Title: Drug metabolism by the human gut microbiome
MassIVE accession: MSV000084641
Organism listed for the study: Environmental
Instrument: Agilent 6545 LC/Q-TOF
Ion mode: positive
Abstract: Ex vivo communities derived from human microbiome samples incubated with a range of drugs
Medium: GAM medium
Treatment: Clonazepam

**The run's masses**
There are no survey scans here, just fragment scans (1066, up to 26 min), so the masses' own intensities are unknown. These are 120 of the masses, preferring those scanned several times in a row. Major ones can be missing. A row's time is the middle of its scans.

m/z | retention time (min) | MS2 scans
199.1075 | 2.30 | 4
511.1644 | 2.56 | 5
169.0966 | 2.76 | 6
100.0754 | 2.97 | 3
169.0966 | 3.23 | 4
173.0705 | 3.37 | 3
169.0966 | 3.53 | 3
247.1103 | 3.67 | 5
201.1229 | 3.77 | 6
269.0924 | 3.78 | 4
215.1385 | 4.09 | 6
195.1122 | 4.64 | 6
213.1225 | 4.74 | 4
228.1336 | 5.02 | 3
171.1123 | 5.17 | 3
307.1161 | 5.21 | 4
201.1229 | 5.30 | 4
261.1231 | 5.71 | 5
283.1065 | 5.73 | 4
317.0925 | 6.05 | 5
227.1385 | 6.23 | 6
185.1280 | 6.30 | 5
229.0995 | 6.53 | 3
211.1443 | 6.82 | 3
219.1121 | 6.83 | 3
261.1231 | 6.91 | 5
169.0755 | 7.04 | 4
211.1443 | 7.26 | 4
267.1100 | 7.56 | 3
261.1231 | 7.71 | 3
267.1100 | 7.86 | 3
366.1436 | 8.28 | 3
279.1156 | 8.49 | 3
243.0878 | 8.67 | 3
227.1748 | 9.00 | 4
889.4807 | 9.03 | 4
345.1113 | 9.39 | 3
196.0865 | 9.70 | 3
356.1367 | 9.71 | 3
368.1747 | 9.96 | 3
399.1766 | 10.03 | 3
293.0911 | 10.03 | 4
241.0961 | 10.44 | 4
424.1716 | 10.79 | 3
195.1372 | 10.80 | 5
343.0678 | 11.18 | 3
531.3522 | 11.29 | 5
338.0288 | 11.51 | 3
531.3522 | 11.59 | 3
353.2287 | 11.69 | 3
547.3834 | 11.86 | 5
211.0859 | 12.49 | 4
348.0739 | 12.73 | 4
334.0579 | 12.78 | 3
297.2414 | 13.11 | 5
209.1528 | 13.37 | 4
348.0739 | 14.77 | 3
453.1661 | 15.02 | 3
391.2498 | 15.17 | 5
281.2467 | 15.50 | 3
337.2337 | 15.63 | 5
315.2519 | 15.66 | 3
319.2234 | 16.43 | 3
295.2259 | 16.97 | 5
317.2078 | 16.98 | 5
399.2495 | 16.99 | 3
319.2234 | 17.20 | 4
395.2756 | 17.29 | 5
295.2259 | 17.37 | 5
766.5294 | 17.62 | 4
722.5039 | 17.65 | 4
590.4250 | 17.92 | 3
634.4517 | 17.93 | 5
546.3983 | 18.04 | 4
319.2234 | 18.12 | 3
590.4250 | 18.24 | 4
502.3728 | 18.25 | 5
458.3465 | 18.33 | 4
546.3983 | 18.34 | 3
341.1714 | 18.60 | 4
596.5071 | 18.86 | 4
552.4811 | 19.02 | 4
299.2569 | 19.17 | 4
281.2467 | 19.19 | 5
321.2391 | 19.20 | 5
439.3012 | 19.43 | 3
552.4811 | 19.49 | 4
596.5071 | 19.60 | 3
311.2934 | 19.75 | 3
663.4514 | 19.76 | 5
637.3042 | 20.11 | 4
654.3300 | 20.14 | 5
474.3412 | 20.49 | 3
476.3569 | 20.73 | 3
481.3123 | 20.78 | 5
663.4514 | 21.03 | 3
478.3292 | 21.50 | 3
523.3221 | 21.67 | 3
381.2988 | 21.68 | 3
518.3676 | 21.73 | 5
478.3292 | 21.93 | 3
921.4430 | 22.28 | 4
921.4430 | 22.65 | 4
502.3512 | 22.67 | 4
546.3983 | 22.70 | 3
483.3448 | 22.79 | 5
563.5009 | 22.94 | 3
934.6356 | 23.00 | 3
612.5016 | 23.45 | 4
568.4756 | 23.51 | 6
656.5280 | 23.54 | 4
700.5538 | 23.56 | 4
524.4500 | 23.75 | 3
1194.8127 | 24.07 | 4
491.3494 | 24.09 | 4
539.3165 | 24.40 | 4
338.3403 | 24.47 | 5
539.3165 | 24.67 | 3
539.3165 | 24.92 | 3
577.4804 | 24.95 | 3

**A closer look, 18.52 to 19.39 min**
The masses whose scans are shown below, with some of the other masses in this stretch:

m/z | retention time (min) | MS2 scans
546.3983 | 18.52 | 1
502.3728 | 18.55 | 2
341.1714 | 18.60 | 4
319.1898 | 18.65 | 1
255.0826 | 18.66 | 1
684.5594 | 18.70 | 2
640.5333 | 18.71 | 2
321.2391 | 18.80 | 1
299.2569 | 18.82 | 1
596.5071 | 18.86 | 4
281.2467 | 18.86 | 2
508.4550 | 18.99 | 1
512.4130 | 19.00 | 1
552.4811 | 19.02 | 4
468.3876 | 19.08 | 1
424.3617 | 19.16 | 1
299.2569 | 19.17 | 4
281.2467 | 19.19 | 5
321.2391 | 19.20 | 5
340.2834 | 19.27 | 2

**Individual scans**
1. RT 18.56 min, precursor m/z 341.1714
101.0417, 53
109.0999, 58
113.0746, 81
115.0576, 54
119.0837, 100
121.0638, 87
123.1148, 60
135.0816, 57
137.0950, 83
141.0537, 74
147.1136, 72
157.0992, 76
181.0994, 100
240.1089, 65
Best ion formula, uncertain: C19H26NaO4+. Another ion of the same compound would help confirm this.
Assigned peaks:
- m/z 109.0999 C8H13+
- m/z 121.0638 C8H9O+
- m/z 137.0950 C9H13O+
- m/z 141.0537 C7H9O3+

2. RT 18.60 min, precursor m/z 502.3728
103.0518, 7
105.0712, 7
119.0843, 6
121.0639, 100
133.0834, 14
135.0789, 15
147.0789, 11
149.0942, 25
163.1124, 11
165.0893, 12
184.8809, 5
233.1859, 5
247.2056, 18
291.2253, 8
Tentatively CCCCCCCCCc1ccc(OCCOCCOCCOCCOCCOCCO)cc1 (C27H48O7, [M+NH4]+).
Structure candidates for C27H48O7 [M+NH4]+, most likely first:
- CCCCCCCCCc1ccc(OCCOCCOCCOCCOCCOCCO)cc1, p=62%
- not listed, p=38%
Assigned peaks:
- m/z 119.0843 C9H11+
- m/z 121.0639 C8H9O+
- m/z 135.0789 C9H11O+
- m/z 147.0789 C10H11O+
- m/z 149.0942 C10H13O+
- m/z 163.1124 C11H15O+
- m/z 165.0893 C10H13O2+
- m/z 247.2056 C17H27O+

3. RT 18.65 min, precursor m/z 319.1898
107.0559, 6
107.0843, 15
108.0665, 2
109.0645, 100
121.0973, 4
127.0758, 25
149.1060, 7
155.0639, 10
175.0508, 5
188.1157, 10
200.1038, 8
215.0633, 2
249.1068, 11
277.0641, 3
C19H27O4+; most likely C19H26O4 as [M+H]+. No structure assigned.
Assigned peaks:
- m/z 107.0843 C8H11+
- m/z 109.0645 C7H9O+
- m/z 127.0758 C7H11O2+

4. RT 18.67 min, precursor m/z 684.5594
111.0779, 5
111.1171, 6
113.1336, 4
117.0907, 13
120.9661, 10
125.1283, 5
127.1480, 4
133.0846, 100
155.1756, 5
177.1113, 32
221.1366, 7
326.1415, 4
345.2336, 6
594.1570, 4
C36H78NO10+; most likely C36H74O10 as [M+NH4]+. No structure assigned.
Structure candidates for C36H74O10 [M+NH4]+, most likely first:
- CCCCCCCCCCCCCCCCCCOCCOCCOCCOCCOCCOCCOCCOCCOCCO, p=43%
- CCCCCCCCCCOCCOCCOCCOCCOCCOCCOCCOCCOCCOCCCCCCCC, p=8%
- not listed, p=49%
Assigned peaks:
- m/z 111.1171 C8H15+
- m/z 117.0907 C6H13O2+
- m/z 127.1480 C9H19+

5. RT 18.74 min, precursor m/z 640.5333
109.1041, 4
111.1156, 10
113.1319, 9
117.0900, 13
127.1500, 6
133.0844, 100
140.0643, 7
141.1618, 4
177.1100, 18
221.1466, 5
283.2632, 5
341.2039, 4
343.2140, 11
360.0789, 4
C34H74NO9+; most likely C34H70O9 as [M+NH4]+. No structure assigned.
Structure candidates for C34H70O9 [M+NH4]+, most likely first:
- CCCCCCCCCCCCCCCCCCOCCOCCOCCOCCOCCOCCOCCOCCO, p=48%
- CCCCCCCCCCOCCOCCOCCOCCOCCOCCOCCOCCOCCCCCCCC, p=8%
- not listed, p=44%
Assigned peaks:
- m/z 111.1156 C8H15+
- m/z 113.1319 C8H17+
- m/z 117.0900 C6H13O2+
- m/z 283.2632 C18H35O2+

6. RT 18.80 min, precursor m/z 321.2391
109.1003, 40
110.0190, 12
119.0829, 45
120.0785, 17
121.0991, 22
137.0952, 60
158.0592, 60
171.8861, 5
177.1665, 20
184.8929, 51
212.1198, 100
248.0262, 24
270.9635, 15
Best ion formula, uncertain: C18H34NaO3+. Another ion of the same compound would help confirm this. Much of the strong signal is not assigned to this ion.

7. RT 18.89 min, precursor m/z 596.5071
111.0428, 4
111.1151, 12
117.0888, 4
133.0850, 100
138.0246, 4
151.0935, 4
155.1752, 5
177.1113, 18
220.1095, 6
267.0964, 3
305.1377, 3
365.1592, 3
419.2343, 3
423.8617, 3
Tentatively CCCCCCCCCCCCCCCCCCOCCOCCOCCOCCOCCOCCOCCO or a related isomer (C32H66O8, [M+NH4]+). Class: Organooxygen compounds.
Structure candidates for C32H66O8 [M+NH4]+, most likely first:
- CCCCCCCCCCCCCCCCCCOCCOCCOCCOCCOCCOCCOCCO, p=50%
- not listed, p=50%
Assigned peaks:
- m/z 111.1151 C8H15+

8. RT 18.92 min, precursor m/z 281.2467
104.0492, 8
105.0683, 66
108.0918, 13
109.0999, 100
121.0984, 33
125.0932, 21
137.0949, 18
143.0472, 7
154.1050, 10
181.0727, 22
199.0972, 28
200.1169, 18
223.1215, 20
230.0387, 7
C18H33O2+; most likely C18H32O2 as [M+H]+. No structure assigned. This scan alone may not settle the call.
Assigned peaks:
- m/z 105.0683 C8H9+
- m/z 109.0999 C8H13+
- m/z 137.0949 C9H13O+

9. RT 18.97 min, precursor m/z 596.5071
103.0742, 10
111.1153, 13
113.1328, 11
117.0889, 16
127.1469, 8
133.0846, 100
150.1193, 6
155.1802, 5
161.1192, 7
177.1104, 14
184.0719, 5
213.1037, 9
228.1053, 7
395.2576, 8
Best ion formula, uncertain: C32H70NO8+.
Structure candidates for C32H66O8 [M+NH4]+, most likely first:
- CCCCCCCCCCCCCCCCCCOCCOCCOCCOCCOCCOCCOCCO, p=20%
- not listed, p=80%
Assigned peaks:
- m/z 103.0742 C5H11O2+
- m/z 111.1153 C8H15+
- m/z 113.1328 C8H17+
- m/z 127.1469 C9H19+
- m/z 155.1802 C11H23+
- m/z 228.1053 C7H18NO7+

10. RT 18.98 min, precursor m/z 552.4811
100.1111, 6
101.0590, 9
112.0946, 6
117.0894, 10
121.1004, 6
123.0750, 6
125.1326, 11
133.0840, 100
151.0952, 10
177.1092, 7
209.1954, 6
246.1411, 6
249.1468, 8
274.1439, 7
Best ion formula, uncertain: C30H66NO7+.
Structure candidates for C30H62O7 [M+NH4]+, most likely first:
- CCCCCCCCCCCCCCCCCCOCCOCCOCCOCCOCCOCCO, p=38%
- not listed, p=62%
Assigned peaks:
- m/z 101.0590 C5H9O2+
- m/z 117.0894 C6H13O2+
- m/z 121.1004 C9H13+
- m/z 125.1326 C9H17+
- m/z 151.0952 C6H15O4+

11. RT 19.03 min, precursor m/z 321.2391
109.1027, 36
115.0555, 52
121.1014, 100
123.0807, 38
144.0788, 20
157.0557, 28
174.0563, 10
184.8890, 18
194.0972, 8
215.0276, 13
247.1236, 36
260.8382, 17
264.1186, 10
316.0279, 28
Composition C18H34NaO3+; not identified further. Another ion of the same compound would help confirm this.

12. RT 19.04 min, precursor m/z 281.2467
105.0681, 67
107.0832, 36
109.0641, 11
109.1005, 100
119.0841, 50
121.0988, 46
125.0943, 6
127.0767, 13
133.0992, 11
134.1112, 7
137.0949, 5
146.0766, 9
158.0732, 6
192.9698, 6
C18H33O2+; most likely C18H32O2 as [M+H]+. No structure assigned.
Assigned peaks:
- m/z 105.0681 C8H9+
- m/z 109.0641 C7H9O+
- m/z 109.1005 C8H13+
- m/z 119.0841 C9H11+
- m/z 125.0943 C8H13O+
- m/z 133.0992 C10H13+
- m/z 137.0949 C9H13O+

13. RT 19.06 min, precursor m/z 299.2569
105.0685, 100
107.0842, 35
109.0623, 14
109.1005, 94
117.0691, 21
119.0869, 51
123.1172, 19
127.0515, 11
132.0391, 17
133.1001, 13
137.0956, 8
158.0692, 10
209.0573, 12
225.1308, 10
Composition C18H35O3+; not identified further. This scan alone may not settle the call.
Assigned peaks:
- m/z 105.0685 C8H9+
- m/z 107.0842 C8H11+
- m/z 109.1005 C8H13+
- m/z 117.0691 C9H9+
- m/z 123.1172 C9H15+
- m/z 133.1001 C10H13+
- m/z 137.0956 C9H13O+

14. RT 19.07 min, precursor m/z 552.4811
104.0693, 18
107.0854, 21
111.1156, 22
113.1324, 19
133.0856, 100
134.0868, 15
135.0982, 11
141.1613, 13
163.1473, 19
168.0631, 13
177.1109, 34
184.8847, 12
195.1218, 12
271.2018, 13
Small ions: 163.1473 C12H19+, 113.1324 C8H17+, 111.1156 C8H15+, 107.0854 C8H11+, 104.0693 C4H10NO2+.

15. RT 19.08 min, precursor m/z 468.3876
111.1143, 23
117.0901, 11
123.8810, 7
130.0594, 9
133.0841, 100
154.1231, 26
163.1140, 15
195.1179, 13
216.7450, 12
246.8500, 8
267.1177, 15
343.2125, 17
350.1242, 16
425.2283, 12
Best ion formula, uncertain: C24H54NO7+.
Assigned peaks:
- m/z 117.0901 C6H13O2+
- m/z 154.1231 C9H16NO+

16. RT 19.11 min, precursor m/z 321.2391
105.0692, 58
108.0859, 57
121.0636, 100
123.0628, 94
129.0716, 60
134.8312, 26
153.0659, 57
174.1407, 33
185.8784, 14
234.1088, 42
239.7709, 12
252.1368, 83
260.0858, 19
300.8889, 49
Best ion formula, uncertain: C18H34NaO3+. Another ion of the same compound would help confirm this. Much of the strong signal is not assigned to this ion.

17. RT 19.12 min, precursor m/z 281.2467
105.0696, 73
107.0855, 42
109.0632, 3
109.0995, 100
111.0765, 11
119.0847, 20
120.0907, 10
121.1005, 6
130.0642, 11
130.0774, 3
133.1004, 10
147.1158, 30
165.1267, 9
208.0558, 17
C18H33O2+; most likely C18H32O2 as [M+H]+. No structure assigned.
Assigned peaks:
- m/z 105.0696 C8H9+
- m/z 107.0855 C8H11+
- m/z 109.0995 C8H13+
- m/z 119.0847 C9H11+
- m/z 121.1005 C9H13+
- m/z 133.1004 C10H13+
- m/z 147.1158 C11H15+
- m/z 165.1267 C11H17O+

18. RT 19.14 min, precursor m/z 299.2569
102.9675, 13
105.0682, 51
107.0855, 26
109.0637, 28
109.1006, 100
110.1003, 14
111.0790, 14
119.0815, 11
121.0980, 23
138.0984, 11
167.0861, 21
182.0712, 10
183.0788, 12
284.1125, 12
Composition C18H35O3+; not identified further. This scan alone may not settle the call.
Assigned peaks:
- m/z 105.0682 C8H9+
- m/z 107.0855 C8H11+
- m/z 109.0637 C7H9O+
- m/z 109.1006 C8H13+
- m/z 111.0790 C7H11O+

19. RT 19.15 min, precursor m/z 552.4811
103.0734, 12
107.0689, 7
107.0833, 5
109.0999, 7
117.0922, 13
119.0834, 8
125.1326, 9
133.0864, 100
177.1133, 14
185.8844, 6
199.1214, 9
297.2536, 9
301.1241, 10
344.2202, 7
Small ions: 125.1326 C9H17+, 107.0689 C4H11O3+.

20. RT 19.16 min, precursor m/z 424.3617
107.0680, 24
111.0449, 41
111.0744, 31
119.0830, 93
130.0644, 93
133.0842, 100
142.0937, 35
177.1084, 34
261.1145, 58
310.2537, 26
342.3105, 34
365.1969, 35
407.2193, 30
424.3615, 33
Small ions: 130.0644 C9H8N+, 111.0449 C6H7O2+. Commonly read as 130.0644 (indole methylene), though other structures fit.

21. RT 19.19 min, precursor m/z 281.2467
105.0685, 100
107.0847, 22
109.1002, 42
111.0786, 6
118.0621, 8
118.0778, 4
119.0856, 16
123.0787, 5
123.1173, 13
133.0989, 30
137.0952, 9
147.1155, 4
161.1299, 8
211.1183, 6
C18H33O2+; most likely C18H32O2 as [M+H]+. No structure assigned.
Assigned peaks:
- m/z 105.0685 C8H9+
- m/z 107.0847 C8H11+
- m/z 109.1002 C8H13+
- m/z 111.0786 C7H11O+
- m/z 119.0856 C9H11+
- m/z 123.0787 C8H11O+
- m/z 123.1173 C9H15+
- m/z 137.0952 C9H13O+
- m/z 147.1155 C11H15+

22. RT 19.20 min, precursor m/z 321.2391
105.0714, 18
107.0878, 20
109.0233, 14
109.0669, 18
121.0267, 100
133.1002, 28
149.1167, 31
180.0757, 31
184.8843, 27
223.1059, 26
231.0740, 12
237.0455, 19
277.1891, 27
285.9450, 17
Composition C18H34NaO3+; not identified further. Another ion of the same compound would help confirm this.

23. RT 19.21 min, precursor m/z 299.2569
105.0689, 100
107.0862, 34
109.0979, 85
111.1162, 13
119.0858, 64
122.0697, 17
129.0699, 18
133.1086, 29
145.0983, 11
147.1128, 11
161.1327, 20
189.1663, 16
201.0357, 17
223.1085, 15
Best ion formula, uncertain: C18H35O3+.
Assigned peaks:
- m/z 105.0689 C8H9+
- m/z 107.0862 C8H11+
- m/z 111.1162 C8H15+
- m/z 119.0858 C9H11+
- m/z 161.1327 C12H17+

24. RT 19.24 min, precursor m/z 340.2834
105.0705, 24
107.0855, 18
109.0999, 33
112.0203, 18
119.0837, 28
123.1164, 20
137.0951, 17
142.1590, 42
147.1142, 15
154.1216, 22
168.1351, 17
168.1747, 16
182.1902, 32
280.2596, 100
C20H38NO3+; most likely C20H37NO3 as [M+H]+. No structure assigned.
Assigned peaks:
- m/z 105.0705 C8H9+
- m/z 107.0855 C8H11+
- m/z 109.0999 C8H13+
- m/z 119.0837 C9H11+
- m/z 123.1164 C9H15+
- m/z 137.0951 C9H13O+
- m/z 142.1590 C9H20N+
- m/z 154.1216 C9H16NO+
- m/z 168.1747 C11H22N+
- m/z 182.1902 C12H24N+

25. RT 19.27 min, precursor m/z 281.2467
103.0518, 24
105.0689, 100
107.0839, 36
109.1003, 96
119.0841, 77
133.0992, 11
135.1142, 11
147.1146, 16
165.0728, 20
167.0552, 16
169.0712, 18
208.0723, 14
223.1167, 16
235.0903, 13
Best ion formula, uncertain: C18H33O2+. This scan alone may not settle the call.
Assigned peaks:
- m/z 105.0689 C8H9+
- m/z 107.0839 C8H11+
- m/z 109.1003 C8H13+
- m/z 119.0841 C9H11+

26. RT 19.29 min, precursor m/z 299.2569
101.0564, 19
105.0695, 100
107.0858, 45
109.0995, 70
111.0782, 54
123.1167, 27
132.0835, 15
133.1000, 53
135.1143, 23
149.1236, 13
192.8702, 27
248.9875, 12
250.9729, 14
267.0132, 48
Best ion formula, uncertain: C18H35O3+.
Assigned peaks:
- m/z 105.0695 C8H9+
- m/z 107.0858 C8H11+
- m/z 109.0995 C8H13+
- m/z 123.1167 C9H15+
- m/z 133.1000 C10H13+

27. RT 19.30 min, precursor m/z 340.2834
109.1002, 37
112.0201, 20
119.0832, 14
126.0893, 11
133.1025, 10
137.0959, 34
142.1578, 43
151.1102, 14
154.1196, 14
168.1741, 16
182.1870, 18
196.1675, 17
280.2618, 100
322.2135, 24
Best ion formula, uncertain: C20H38NO3+.
Assigned peaks:
- m/z 109.1002 C8H13+
- m/z 137.0959 C9H13O+
- m/z 142.1578 C9H20N+
- m/z 151.1102 C10H15O+
- m/z 168.1741 C11H22N+
- m/z 196.1675 C12H22NO+
- m/z 280.2618 C18H34NO+

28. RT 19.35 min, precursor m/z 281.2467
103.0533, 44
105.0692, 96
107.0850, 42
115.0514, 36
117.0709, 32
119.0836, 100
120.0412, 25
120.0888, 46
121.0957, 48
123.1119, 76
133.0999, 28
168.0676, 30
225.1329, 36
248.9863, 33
Best ion formula, uncertain: C18H33O2+. Much of the strong signal is not assigned to this ion.

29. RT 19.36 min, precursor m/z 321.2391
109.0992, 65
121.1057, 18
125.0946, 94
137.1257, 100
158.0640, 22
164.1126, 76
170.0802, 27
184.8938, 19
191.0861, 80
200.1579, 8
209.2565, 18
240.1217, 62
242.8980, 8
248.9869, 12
Composition C18H34NaO3+; not identified further. Another ion of the same compound would help confirm this. Much of the strong signal is not assigned to this ion.

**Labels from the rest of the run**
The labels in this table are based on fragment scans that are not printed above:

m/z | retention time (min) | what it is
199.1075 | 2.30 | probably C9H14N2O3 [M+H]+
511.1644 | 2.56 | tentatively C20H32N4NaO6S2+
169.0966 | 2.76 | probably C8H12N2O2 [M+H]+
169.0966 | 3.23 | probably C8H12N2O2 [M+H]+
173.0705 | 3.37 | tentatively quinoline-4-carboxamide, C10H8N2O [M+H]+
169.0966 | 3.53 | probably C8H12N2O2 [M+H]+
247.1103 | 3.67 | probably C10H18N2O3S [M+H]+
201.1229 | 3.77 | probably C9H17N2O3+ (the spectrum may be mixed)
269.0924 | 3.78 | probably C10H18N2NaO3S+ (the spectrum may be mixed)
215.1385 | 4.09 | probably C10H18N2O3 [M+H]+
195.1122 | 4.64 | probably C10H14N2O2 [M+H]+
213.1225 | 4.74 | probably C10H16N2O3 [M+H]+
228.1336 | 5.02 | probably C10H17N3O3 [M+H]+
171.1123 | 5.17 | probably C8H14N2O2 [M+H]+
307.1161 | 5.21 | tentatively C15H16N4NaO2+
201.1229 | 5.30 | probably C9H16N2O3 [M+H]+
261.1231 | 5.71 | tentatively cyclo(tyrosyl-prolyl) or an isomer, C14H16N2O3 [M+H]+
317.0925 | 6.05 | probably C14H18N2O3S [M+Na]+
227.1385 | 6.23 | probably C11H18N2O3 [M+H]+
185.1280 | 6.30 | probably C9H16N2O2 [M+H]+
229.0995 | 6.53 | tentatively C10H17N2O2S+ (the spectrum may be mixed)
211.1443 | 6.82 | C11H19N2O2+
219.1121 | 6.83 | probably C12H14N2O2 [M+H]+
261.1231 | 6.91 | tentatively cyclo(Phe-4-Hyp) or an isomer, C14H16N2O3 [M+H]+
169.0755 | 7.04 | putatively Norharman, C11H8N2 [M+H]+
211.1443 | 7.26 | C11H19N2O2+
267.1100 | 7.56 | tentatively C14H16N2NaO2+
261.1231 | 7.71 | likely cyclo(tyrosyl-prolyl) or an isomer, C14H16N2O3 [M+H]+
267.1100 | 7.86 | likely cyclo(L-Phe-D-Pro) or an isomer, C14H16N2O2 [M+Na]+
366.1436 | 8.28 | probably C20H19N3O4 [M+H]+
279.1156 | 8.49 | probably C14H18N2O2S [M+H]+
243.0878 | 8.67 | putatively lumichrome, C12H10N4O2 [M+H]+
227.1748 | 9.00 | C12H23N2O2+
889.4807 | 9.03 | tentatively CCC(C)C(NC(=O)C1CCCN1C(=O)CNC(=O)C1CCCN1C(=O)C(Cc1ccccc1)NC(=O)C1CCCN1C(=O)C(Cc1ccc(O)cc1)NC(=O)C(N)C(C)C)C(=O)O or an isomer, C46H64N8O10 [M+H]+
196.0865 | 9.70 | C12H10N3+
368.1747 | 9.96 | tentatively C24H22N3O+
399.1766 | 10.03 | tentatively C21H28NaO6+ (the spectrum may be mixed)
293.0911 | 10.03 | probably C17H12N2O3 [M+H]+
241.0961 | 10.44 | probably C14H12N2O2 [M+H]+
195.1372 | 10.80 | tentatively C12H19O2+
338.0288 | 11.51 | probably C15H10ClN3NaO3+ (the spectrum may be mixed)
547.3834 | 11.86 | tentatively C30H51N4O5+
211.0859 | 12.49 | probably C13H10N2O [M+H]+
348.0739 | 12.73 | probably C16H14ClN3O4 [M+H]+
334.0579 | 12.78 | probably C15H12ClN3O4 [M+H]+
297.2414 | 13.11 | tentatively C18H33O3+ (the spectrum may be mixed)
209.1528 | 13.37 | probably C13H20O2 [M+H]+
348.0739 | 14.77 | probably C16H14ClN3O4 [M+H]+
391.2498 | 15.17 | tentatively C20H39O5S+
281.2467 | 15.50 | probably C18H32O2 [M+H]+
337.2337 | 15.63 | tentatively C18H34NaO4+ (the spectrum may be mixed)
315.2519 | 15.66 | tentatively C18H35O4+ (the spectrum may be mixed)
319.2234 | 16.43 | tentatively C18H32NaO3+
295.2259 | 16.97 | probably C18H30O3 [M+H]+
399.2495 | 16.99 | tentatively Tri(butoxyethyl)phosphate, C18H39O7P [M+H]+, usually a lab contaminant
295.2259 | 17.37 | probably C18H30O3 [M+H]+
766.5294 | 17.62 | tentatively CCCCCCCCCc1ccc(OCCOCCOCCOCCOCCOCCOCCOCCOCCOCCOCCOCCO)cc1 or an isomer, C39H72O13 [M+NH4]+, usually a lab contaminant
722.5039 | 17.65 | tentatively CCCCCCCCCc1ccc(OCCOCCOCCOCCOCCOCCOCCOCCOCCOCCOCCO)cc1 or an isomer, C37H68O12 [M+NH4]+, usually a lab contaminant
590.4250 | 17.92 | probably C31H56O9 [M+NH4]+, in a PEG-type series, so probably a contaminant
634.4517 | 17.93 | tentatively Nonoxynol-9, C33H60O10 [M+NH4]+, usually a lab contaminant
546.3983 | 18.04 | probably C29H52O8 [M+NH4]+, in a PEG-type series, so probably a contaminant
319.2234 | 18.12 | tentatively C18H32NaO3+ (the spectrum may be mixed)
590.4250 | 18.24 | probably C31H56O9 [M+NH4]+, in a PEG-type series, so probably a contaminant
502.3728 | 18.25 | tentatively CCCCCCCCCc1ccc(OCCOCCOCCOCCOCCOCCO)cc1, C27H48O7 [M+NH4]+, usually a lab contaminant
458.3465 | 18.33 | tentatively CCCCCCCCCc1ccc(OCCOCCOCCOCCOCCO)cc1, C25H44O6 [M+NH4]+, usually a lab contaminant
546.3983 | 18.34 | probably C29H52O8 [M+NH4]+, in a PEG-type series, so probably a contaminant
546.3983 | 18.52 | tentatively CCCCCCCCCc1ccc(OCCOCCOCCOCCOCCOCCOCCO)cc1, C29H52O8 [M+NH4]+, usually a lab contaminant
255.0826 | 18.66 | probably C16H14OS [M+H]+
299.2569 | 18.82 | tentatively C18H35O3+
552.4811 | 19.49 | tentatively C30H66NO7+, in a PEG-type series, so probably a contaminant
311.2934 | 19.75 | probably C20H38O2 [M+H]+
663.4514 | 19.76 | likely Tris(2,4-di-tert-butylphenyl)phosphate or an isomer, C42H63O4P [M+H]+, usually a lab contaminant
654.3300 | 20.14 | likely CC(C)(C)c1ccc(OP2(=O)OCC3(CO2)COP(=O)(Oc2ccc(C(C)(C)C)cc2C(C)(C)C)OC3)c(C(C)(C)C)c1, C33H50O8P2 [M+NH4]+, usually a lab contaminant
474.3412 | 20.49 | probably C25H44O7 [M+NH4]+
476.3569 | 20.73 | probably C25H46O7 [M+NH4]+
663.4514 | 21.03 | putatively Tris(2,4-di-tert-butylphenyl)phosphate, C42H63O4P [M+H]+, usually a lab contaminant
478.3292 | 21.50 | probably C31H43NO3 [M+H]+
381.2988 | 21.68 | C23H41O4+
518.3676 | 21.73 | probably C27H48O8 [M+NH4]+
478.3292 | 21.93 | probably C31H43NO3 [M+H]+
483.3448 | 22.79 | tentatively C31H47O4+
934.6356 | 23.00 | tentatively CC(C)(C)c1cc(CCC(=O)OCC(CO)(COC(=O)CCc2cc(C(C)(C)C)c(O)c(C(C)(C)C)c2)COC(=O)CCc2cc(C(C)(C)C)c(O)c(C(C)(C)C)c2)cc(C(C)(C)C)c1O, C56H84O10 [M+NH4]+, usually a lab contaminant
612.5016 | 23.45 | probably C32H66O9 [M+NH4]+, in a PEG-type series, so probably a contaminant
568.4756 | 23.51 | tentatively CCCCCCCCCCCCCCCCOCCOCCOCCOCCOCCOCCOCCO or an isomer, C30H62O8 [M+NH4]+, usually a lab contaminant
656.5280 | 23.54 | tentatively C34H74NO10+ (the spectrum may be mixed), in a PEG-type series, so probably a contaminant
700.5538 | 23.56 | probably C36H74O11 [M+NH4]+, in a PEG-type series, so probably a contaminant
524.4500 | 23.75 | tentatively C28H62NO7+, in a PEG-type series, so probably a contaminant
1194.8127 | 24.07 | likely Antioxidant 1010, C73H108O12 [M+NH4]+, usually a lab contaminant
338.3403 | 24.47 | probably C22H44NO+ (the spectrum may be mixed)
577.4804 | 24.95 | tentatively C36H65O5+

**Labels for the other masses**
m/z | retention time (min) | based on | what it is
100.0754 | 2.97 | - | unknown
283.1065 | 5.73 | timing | probably [M+Na]+ of the molecule that gives 261.1231 (tentatively cyclo(tyrosyl-prolyl) or an isomer)
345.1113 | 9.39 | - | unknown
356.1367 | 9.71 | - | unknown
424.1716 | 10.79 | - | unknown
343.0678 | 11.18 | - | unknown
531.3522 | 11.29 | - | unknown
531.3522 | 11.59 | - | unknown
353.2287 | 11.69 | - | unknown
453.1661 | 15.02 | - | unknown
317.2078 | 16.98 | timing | probably [M+Na]+ of the molecule that gives 295.2259 (C18H30O3)
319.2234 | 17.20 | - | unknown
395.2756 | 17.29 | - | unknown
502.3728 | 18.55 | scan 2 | tentatively CCCCCCCCCc1ccc(OCCOCCOCCOCCOCCOCCO)cc1, C27H48O7 [M+NH4]+, usually a lab contaminant
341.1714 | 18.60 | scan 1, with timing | probably [M+Na]+ of the molecule that gives 319.1898 (C19H26O4)
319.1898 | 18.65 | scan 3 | probably C19H26O4 [M+H]+
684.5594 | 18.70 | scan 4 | probably C36H74O10 [M+NH4]+, in a PEG-type series, so probably a contaminant
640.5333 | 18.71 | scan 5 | probably C34H70O9 [M+NH4]+, in a PEG-type series, so probably a contaminant
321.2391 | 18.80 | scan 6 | tentatively C18H34NaO3+ (the spectrum may be mixed)
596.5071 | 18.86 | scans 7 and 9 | tentatively CCCCCCCCCCCCCCCCCCOCCOCCOCCOCCOCCOCCOCCO or an isomer, C32H66O8 [M+NH4]+, usually a lab contaminant
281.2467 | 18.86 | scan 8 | probably C18H32O2 [M+H]+
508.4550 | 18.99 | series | probably a PEG-type polymer or detergent, one of a series 44.026 Da apart in neutral mass
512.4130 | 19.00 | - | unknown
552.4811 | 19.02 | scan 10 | tentatively C30H66NO7+, in a PEG-type series, so probably a contaminant
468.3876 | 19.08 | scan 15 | tentatively C24H54NO7+
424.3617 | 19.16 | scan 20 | unknown
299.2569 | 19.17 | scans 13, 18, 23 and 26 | probably C18H35O3+
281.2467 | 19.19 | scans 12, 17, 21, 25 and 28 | probably C18H32O2 [M+H]+
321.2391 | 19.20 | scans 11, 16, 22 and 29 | probably C18H34NaO3+
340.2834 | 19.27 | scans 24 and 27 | probably C20H37NO3 [M+H]+
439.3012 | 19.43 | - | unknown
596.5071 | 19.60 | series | probably a PEG-type polymer or detergent, one of a series 44.026 Da apart in neutral mass
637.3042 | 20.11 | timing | probably [M+H]+ of the molecule that gives 654.3300 (C33H50O8P2), usually a lab contaminant
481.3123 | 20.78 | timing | probably [M+Na]+ of the molecule that gives 476.3569 (C25H46O7)
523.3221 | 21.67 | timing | probably [M+Na]+ of the molecule that gives 518.3676 (C27H48O8)
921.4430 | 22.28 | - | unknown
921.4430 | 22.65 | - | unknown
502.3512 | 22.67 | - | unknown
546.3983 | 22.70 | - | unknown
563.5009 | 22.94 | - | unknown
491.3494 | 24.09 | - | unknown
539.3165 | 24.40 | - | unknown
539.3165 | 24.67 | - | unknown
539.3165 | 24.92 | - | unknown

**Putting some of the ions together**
- At 5.71 min, 2 masses probably come from one molecule, tentatively cyclo(tyrosyl-prolyl) or an isomer (C14H16N2O3): 261.1231 [M+H]+ and 283.1065 [M+Na]+.
- At 16.97 min, 2 masses probably come from one molecule, C18H30O3: 295.2259 [M+H]+ and 317.2078 [M+Na]+.
- At 18.65 min, 2 masses probably come from one molecule, C19H26O4: 319.1898 [M+H]+ and 341.1714 [M+Na]+.
- At 20.14 min, 2 masses probably come from one molecule, likely CC(C)(C)c1ccc(OP2(=O)OCC3(CO2)COP(=O)(Oc2ccc(C(C)(C)C)cc2C(C)(C)C)OC3)c(C(C)(C)C)c1 (C33H50O8P2), usually a lab contaminant: 654.3300 [M+NH4]+ and 637.3042 [M+H]+.
- At 20.73 min, 2 masses probably come from one molecule, C25H46O7: 476.3569 [M+NH4]+ and 481.3123 [M+Na]+.
- At 21.73 min, 2 masses probably come from one molecule, C27H48O8: 518.3676 [M+NH4]+ and 523.3221 [M+Na]+.